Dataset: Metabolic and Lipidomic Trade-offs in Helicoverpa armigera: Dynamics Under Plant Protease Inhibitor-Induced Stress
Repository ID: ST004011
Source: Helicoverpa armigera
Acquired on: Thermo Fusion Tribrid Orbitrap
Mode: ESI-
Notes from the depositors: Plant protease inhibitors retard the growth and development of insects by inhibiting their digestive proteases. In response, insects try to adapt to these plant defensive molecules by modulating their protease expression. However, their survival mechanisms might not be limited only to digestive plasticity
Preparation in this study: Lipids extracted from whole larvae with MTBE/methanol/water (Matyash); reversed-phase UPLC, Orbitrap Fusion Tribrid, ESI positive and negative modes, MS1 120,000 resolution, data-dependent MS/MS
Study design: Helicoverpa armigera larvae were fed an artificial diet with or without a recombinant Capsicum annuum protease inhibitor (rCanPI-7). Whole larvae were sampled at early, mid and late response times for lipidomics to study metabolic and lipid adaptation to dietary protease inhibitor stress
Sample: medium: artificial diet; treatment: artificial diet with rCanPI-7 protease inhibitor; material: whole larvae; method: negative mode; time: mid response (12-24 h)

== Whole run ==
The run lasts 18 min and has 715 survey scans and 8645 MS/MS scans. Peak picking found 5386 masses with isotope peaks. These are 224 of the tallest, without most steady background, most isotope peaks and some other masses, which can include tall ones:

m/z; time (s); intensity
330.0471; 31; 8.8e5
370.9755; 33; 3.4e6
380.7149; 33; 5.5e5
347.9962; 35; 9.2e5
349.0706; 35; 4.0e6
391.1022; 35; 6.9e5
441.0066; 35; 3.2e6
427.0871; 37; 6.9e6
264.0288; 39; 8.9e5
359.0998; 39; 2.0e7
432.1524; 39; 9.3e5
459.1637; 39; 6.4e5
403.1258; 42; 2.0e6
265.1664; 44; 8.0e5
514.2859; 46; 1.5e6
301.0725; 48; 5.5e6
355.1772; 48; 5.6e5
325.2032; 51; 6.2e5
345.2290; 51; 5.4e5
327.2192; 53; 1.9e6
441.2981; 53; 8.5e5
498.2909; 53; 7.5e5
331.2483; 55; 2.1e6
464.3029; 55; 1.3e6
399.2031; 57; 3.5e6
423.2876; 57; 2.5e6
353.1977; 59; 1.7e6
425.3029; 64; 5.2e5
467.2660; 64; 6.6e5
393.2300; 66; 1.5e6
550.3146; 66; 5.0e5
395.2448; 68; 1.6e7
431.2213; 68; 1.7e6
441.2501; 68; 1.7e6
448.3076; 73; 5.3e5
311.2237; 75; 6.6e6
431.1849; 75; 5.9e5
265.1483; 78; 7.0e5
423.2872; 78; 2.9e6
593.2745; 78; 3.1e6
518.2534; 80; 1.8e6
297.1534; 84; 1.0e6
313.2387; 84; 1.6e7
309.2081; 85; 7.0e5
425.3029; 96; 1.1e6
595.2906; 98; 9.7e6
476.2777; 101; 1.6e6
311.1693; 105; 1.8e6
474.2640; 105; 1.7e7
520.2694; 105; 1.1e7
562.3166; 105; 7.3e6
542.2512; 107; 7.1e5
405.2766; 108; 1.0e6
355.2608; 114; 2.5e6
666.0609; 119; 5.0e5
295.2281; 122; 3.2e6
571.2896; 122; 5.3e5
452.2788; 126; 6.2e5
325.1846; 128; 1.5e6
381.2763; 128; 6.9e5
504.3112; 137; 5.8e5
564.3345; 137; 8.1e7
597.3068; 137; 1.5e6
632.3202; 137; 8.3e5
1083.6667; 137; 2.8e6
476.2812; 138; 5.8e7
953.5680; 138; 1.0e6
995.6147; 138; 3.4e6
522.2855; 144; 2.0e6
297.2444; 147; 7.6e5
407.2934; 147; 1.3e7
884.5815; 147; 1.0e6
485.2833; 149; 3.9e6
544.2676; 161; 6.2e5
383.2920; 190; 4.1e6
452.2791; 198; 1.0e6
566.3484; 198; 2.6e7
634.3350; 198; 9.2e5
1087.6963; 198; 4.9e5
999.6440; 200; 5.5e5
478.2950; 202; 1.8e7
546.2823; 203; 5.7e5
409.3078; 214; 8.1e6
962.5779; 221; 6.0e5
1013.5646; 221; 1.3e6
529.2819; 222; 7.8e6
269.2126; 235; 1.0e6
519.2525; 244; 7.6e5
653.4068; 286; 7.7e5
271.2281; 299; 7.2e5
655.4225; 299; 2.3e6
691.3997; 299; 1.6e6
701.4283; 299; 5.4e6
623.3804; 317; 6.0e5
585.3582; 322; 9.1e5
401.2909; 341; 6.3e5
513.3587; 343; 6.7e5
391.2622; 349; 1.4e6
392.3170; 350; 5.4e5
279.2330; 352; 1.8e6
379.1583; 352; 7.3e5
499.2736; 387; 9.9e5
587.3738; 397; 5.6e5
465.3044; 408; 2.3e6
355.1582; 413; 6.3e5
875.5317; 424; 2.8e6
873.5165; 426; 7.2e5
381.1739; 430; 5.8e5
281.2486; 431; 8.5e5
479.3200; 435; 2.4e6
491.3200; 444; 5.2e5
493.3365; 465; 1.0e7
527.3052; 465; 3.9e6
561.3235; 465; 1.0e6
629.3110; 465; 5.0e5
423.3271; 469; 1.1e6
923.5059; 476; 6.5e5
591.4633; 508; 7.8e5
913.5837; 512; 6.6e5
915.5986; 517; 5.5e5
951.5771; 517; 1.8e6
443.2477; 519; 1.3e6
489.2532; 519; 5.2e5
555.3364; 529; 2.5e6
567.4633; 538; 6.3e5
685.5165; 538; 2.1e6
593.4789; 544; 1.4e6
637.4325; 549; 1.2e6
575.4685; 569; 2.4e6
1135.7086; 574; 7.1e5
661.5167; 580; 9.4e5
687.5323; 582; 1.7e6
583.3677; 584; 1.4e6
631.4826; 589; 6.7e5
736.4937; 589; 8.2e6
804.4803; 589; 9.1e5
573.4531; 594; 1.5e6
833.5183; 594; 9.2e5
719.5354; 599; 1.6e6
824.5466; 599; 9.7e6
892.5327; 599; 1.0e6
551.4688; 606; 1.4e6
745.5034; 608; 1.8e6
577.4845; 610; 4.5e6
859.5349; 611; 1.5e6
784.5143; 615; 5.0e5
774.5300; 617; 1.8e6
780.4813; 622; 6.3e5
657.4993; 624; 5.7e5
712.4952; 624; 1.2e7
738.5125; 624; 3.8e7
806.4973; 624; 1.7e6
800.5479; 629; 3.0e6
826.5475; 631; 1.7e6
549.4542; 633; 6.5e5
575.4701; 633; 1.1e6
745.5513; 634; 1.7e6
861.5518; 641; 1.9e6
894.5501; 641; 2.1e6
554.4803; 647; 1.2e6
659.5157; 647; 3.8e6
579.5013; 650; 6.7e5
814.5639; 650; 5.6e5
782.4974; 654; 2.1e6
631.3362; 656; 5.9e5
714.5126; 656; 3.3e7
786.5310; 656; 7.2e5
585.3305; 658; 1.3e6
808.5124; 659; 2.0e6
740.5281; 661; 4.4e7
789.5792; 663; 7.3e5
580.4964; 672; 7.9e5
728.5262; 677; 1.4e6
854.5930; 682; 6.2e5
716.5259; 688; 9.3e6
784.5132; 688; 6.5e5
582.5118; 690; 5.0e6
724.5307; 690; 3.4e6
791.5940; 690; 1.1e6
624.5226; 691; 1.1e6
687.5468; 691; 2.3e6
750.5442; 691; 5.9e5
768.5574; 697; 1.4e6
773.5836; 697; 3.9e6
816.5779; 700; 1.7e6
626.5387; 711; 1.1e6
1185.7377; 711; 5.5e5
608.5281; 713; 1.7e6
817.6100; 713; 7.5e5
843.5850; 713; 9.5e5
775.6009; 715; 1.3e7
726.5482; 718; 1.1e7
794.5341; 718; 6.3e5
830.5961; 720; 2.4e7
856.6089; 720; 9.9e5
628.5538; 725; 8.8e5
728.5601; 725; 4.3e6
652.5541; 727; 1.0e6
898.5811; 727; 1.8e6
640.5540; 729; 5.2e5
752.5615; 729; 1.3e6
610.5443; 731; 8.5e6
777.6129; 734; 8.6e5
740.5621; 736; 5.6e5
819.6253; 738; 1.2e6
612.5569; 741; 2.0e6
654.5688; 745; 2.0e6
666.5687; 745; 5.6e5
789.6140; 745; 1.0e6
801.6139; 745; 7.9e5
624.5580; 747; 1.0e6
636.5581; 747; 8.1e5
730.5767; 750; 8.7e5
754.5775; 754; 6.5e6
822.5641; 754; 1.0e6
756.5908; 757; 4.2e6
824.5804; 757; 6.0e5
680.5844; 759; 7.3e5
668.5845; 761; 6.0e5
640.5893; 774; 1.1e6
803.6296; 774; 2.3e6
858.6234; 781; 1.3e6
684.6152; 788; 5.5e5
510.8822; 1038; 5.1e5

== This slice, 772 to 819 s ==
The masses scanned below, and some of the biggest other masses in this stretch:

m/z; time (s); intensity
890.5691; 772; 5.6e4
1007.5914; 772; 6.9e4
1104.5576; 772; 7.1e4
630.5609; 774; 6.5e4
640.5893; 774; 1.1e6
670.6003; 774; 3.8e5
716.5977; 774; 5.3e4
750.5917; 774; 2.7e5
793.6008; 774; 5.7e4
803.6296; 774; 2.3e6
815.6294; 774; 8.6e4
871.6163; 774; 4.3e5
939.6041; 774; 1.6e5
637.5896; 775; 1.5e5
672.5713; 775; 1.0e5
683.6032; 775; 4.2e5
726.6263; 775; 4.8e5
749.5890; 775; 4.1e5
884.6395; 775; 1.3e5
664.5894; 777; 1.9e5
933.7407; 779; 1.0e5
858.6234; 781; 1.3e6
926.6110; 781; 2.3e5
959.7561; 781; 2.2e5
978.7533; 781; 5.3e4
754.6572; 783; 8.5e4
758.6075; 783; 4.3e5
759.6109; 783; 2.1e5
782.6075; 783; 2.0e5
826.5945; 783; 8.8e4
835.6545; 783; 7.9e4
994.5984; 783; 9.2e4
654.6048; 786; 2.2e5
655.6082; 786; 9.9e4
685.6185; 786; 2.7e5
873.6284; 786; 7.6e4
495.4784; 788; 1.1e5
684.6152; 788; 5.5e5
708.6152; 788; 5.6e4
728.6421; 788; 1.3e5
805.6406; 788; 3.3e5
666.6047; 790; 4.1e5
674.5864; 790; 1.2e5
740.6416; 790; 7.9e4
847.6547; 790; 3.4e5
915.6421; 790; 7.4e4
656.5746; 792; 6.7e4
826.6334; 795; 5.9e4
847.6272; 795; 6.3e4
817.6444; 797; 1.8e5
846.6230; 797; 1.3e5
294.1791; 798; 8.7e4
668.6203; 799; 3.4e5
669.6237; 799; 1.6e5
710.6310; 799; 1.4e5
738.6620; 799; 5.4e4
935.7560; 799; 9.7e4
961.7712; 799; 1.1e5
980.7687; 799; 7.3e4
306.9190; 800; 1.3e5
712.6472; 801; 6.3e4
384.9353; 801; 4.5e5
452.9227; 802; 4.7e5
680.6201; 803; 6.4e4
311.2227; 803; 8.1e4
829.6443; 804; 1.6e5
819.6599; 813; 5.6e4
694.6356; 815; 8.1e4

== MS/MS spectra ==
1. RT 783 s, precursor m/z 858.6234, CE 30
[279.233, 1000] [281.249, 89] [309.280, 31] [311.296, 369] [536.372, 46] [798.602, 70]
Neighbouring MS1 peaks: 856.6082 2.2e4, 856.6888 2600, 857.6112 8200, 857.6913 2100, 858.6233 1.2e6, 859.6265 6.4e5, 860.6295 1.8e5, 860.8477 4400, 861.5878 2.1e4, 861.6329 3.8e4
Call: Lipid: PC 18:2_20:0 (C46H88NO8P, [M+HCOO]-). Double-bond positions are not determined.
Peak formulas, by exact mass: 279.233 C18H31O2- | 281.249 C18H33O2- | 311.296 C20H39O2- | 536.372 C27H55NO7P- | 798.602 C45H85NO8P- (loss of C2H4O2)

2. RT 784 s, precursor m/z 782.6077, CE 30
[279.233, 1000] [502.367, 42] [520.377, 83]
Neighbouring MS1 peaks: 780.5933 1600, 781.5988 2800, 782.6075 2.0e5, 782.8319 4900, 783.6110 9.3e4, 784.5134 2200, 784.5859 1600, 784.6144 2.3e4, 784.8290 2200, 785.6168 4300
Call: Ion C45H85NO7P-, likely [M-H]- of C45H86NO7P; structure open. (p = 0.99).
Peak formulas, by exact mass: 279.233 C18H31O2- | 502.367 C27H53NO5P- | 520.377 C27H55NO6P-

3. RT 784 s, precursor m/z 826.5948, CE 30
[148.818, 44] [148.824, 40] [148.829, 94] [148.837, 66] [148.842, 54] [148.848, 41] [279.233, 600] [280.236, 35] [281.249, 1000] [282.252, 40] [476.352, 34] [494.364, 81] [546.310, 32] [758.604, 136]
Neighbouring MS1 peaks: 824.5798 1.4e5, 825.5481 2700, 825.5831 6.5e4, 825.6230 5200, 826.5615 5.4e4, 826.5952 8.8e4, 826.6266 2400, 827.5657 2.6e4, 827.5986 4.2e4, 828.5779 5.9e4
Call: Tentatively the lipid PE O-38:1 (C43H86NO7P, [M-H+HCOONa]-). This ion alone may not settle the call. (p = 0.64).
Peak formulas, by exact mass: 279.233 C18H31O2- | 281.249 C18H33O2- | 494.364 C25H53NO6P-

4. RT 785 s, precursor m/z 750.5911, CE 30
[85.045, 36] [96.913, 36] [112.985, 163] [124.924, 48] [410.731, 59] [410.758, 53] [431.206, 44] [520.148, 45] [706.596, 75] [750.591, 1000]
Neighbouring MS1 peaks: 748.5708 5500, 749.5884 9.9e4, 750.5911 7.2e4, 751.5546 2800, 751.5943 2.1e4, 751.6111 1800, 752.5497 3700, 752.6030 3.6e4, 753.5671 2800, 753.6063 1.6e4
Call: Best ion formula, uncertain: C52H77O3-. The selected precursor is its M+1 isotope peak.

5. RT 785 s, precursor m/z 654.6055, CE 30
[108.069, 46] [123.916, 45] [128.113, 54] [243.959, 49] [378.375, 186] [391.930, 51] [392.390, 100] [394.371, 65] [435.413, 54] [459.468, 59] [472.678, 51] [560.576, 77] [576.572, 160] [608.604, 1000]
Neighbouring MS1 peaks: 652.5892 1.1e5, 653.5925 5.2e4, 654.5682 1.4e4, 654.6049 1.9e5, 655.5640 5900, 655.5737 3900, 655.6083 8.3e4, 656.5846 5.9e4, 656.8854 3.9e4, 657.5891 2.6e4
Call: Ion formula C40H80NO5-; adduct and structure open. A better scan would help confirm this.

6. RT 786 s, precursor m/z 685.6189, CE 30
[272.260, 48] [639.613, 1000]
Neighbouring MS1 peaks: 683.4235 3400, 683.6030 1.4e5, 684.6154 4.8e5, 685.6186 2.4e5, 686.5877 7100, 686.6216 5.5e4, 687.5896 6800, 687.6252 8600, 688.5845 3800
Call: Ion formula C41H82NO6-; adduct and structure open. The selected precursor is its M+1 isotope peak.

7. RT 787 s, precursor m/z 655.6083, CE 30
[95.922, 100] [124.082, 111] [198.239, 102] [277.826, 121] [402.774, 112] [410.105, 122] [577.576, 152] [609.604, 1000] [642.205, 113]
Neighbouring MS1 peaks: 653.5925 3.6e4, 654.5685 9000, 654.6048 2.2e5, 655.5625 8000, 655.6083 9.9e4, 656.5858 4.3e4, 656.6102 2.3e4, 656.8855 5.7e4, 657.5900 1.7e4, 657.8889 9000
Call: Likely inorganic or metal-containing ion. (p = 0.65)

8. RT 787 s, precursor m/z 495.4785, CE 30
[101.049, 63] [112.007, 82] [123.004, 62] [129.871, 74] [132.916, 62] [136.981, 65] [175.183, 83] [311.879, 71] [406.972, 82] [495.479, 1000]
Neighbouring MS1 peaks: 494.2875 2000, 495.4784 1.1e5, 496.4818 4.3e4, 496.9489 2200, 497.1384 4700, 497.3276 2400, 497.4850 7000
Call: Best ion formula, uncertain: C32H63O3-. A better scan would help confirm this.

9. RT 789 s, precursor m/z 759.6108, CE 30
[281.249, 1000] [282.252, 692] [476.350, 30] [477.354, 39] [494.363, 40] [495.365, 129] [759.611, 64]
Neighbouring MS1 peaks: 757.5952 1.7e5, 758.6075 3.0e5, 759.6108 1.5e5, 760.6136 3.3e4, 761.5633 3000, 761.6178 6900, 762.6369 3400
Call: Probably PE O-38:1, C43H86NO7P, as [M-H]-. The selected precursor is its M+1 isotope peak. (p = 0.79)

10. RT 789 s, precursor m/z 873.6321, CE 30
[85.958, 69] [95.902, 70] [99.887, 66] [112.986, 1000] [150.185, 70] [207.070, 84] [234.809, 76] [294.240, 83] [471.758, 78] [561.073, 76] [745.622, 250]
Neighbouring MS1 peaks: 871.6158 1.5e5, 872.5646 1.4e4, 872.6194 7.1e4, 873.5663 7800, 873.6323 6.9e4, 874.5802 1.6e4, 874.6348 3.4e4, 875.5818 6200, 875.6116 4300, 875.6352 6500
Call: Best ion formula, uncertain: C45H91N2NaO10P-. This ion alone may not settle the call. (p = 0.50).
Peak formulas, by exact mass: 112.986 C2H2NaO4- | 294.240 C16H33NNaO2-

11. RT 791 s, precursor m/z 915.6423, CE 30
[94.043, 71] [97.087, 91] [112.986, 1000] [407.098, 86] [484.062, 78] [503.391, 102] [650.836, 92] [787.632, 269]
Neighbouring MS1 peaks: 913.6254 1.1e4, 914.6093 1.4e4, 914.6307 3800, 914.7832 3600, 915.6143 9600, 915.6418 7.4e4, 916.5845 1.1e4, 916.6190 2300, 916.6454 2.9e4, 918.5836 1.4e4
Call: Best ion formula, uncertain: C47H93N2NaO11P-. This ion alone may not settle the call. (p = 0.71).
Peak formulas, by exact mass: 112.986 C2H2NaO4- | 503.391 C35H51O2-

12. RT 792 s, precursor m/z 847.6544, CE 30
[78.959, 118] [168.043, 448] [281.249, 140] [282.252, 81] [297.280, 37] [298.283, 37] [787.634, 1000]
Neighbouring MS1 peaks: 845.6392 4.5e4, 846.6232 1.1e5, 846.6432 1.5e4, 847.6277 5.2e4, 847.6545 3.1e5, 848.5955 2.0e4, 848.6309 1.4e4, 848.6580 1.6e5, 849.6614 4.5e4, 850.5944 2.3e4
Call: Probably SM 40:1;O3, C45H91N2O7P, as [M+HCOO]-. (p = 0.78).
Peak formulas, by exact mass: 78.959 O3P- | 168.043 C4H11NO4P- | 281.249 C18H33O2- | 787.634 C44H88N2O7P- (loss of C2H4O2)

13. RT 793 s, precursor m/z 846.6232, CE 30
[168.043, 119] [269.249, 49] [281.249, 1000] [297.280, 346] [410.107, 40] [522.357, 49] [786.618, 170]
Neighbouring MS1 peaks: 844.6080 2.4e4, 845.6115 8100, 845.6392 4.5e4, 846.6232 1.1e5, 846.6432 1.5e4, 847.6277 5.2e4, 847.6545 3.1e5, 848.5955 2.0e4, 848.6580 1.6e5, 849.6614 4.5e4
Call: Best ion formula, uncertain: C46H89NO10P-. (p = 0.88).
Peak formulas, by exact mass: 168.043 C4H11NO4P- | 269.249 C17H33O2- | 281.249 C18H33O2- | 297.280 C19H37O2- | 522.357 C26H53NO7P-

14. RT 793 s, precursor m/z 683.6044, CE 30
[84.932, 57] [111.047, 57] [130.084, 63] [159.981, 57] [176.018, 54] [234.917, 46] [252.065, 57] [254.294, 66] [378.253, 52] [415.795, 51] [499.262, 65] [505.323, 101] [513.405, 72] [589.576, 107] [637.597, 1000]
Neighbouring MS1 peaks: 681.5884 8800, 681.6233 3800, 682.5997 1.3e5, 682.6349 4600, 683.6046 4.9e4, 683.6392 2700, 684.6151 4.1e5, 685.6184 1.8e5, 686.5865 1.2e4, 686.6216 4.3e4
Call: Ion formula C41H80NO6-; adduct and structure open. The selected precursor is its M+1 isotope peak.

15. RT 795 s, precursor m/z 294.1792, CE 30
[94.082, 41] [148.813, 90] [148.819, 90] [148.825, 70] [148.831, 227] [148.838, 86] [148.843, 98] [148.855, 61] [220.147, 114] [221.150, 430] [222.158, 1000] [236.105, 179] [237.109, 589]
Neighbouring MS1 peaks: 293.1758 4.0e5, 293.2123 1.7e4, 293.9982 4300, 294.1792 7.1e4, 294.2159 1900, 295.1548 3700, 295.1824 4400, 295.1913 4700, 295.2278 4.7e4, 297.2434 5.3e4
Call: Ion formula C17H25O4-; adduct and structure open. The selected precursor is its M+1 isotope peak.

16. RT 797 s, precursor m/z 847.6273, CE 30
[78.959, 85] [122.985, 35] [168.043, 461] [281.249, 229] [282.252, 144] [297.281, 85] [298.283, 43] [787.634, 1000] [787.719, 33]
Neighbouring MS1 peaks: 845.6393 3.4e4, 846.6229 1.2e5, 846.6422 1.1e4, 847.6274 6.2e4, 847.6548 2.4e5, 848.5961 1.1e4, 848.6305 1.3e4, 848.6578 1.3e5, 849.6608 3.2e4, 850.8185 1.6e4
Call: Best ion formula, uncertain: C46H89NO10P-. The selected precursor is its M+1 isotope peak. The spectrum may be mixed.

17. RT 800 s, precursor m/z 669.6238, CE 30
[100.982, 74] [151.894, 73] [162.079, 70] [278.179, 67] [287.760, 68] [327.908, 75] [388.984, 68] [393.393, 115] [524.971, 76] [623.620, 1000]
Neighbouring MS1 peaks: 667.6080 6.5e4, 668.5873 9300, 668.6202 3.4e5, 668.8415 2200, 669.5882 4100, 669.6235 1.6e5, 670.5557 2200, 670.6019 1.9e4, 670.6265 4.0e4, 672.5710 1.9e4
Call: Ion formula C41H82NO5-; adduct and structure open. The selected precursor is its M+1 isotope peak. (p = 0.98)

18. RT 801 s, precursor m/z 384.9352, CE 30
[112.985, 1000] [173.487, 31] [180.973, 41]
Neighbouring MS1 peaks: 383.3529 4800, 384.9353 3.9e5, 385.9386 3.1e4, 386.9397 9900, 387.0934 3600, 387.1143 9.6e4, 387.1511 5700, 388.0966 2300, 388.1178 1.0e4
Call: Likely salt cluster ion: C6O6F9Na2-. (p = 0.96)

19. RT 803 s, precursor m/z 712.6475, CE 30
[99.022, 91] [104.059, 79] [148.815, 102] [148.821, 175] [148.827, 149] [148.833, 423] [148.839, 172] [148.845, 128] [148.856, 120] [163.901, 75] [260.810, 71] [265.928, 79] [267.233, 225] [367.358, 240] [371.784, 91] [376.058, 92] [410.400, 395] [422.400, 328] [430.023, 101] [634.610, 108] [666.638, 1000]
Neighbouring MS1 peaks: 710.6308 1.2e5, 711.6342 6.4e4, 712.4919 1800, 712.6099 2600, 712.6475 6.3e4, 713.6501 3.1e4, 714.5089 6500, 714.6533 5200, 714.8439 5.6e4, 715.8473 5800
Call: Ion C43H86NO6-, likely [M+CH3COO]- of C41H83NO4; structure open. (p = 1.00).
Peak formulas, by exact mass: 267.233 C17H31O2- | 367.358 C24H47O2- | 410.400 C26H52NO2- | 422.400 C27H52NO2- | 666.638 C42H84NO4- (loss of CH2O2)

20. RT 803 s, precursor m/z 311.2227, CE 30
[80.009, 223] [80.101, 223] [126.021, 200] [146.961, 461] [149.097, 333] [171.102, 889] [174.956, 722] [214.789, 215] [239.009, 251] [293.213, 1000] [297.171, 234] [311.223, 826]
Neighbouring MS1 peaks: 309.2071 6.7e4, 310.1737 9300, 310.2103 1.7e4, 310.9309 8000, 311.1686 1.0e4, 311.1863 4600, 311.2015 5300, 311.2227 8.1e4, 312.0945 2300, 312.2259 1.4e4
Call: Ion formula C18H31O4-; adduct and structure open. A better scan would help confirm this.

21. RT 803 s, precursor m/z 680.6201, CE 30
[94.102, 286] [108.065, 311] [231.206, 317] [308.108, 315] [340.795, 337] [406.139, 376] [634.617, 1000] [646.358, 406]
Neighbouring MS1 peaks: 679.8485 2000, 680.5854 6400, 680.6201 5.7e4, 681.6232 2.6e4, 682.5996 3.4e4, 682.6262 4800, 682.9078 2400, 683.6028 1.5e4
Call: Best ion formula, uncertain: C42H82NO5-. Much of the strong signal is not assigned to this ion.

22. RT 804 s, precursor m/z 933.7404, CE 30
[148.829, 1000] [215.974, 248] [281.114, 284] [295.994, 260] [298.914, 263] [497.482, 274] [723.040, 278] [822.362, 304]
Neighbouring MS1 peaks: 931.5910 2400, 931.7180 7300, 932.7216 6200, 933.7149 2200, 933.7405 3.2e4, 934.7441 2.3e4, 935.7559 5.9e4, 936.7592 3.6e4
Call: Best ion formula, uncertain: C56H101O10-. A better scan would help confirm this. Much of the strong signal is not assigned to this ion.

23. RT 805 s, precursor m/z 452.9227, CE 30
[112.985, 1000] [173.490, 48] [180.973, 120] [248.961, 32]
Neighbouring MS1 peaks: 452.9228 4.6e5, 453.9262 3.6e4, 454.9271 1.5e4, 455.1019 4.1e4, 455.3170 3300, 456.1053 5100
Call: Likely salt cluster ion: C7H7O14Na6-. (p = 0.96)

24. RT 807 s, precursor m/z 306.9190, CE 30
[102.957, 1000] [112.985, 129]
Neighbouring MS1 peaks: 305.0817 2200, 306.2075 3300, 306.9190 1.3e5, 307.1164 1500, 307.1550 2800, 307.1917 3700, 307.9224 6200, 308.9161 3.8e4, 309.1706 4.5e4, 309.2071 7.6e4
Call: Likely inorganic or metal-containing ion. (p = 0.65)

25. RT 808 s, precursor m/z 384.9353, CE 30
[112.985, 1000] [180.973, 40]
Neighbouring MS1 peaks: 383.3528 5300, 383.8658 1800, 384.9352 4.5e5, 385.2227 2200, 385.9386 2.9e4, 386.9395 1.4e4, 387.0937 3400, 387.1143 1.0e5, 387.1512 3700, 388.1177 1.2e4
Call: Likely salt cluster ion: C6O6F9Na2-. (p = 0.96)

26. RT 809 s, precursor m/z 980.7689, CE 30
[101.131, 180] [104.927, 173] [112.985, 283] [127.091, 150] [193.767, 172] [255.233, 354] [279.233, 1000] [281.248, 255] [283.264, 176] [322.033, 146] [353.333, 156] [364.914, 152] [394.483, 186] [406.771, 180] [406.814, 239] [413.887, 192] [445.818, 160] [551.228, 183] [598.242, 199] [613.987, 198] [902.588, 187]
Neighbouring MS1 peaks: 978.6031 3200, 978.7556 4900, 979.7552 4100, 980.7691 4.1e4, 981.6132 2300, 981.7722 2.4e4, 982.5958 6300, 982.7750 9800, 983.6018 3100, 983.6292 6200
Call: Best ion formula, uncertain: C57H107NO9P-. Much of the strong signal is not assigned to this ion.

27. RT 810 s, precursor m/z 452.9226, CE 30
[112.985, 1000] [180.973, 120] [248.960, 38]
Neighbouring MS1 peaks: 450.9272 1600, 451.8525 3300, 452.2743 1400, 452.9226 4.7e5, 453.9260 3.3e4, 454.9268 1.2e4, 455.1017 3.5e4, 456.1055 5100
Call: Likely salt cluster ion: C7H7O14Na6-. (p = 0.96)

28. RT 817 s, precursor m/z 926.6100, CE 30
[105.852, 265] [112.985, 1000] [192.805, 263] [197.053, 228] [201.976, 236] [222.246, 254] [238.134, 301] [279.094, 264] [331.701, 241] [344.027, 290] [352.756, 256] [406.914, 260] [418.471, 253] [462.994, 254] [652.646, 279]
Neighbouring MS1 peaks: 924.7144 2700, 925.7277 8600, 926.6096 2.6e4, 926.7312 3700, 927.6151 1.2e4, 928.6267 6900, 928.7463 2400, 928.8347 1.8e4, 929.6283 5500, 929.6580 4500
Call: This mass peaks at the same time as that of scan 1, and the two masses fit one molecule, C46H88NO8P, as [M+HCOO]- there and [M+HCOO+HCOONa]- here. The ion is then C48H90NNaO12P-.

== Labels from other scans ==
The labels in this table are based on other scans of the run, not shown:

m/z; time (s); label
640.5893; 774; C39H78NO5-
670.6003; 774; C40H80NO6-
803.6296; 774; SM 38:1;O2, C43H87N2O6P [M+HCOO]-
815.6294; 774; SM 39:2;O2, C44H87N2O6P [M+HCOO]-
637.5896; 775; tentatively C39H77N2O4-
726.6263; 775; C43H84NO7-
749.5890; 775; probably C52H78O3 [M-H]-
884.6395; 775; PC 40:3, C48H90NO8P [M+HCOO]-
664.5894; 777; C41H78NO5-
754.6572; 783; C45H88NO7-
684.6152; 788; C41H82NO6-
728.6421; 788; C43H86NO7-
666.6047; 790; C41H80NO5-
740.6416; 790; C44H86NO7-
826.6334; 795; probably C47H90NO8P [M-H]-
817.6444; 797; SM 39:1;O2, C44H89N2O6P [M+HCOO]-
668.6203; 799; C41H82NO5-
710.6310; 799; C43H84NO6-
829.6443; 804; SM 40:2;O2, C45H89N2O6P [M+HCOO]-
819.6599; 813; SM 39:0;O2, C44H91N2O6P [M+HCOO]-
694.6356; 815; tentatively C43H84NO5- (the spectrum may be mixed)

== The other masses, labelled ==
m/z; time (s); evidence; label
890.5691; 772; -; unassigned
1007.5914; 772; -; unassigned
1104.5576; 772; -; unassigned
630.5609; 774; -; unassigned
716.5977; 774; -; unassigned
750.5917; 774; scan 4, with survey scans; probably an isotope peak of 749.5890
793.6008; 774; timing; probably [M+Cl]- of the molecule that gives 803.6296 (SM 38:1;O2)
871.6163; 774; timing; probably [M+HCOO+HCOONa]- of the molecule that gives 803.6296 (SM 38:1;O2)
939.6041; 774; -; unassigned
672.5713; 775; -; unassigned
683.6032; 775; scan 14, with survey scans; probably an isotope peak of 682.6000
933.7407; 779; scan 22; tentatively C56H101O10- (the spectrum may be mixed)
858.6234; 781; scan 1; PC 18:2_20:0, C46H88NO8P [M+HCOO]-
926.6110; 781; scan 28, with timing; probably [M+HCOO+HCOONa]- of the molecule that gives 858.6234 (PC 18:2_20:0)
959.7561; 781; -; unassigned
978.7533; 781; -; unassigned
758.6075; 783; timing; probably [M-H]- of the molecule that gives 826.5945 (tentatively PE O-38:1)
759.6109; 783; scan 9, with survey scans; probably an isotope peak of 758.6075
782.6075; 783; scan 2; probably C45H86NO7P [M-H]-
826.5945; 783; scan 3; tentatively PE O-38:1, C43H86NO7P [M-H+HCOONa]-
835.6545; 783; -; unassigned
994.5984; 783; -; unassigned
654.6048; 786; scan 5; probably C40H80NO5-
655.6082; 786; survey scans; probably an isotope peak of 654.6048
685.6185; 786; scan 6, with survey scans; probably an isotope peak of 684.6152
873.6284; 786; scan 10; tentatively C45H91N2NaO10P-
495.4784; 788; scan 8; tentatively C32H63O3-
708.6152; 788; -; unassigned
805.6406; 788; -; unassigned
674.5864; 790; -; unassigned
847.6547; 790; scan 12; likely SM 40:1;O3, C45H91N2O7P [M+HCOO]-
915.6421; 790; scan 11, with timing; probably [M+HCOO+HCOONa]- of the molecule that gives 847.6547 (likely SM 40:1;O3)
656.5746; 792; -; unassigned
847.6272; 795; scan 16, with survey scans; probably an isotope peak of 846.6230
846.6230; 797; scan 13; tentatively C46H89NO10P-
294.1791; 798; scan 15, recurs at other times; perhaps an isotope peak of C17H25O4- (perhaps background, or a peak's tail)
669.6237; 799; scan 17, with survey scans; probably an isotope peak of 668.6203
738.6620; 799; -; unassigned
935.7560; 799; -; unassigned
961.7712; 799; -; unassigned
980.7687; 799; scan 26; tentatively C57H107NO9P- (the spectrum may be mixed)
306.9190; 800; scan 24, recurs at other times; probably an inorganic or metal-containing ion (perhaps background, or a peak's tail)
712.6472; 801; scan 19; probably C41H83NO4 [M+CH3COO]-
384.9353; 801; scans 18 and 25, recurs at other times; probably a salt cluster ion (perhaps background, or a peak's tail)
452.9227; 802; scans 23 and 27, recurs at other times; probably a salt cluster ion (perhaps background, or a peak's tail)
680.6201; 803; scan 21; tentatively C42H82NO5- (the spectrum may be mixed)
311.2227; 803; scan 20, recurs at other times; probably C18H31O4- (perhaps background, or a peak's tail)

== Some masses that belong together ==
- At 774 s, 3 masses probably come from one molecule, SM 38:1;O2 (C43H87N2O6P): 803.6296 [M+HCOO]-, 793.6008 [M+Cl]- and 871.6163 [M+HCOO+HCOONa]-.
- At 781 s, 2 masses probably come from one molecule, PC 18:2_20:0 (C46H88NO8P): 858.6234 [M+HCOO]- and 926.6110 [M+HCOO+HCOONa]-.
- At 783 s, 2 masses probably come from one molecule, tentatively PE O-38:1 (C43H86NO7P): 826.5945 [M-H+HCOONa]- and 758.6075 [M-H]-.
- At 790 s, 2 masses probably come from one molecule, likely SM 40:1;O3 (C45H91N2O7P): 847.6547 [M+HCOO]- and 915.6421 [M+HCOO+HCOONa]-.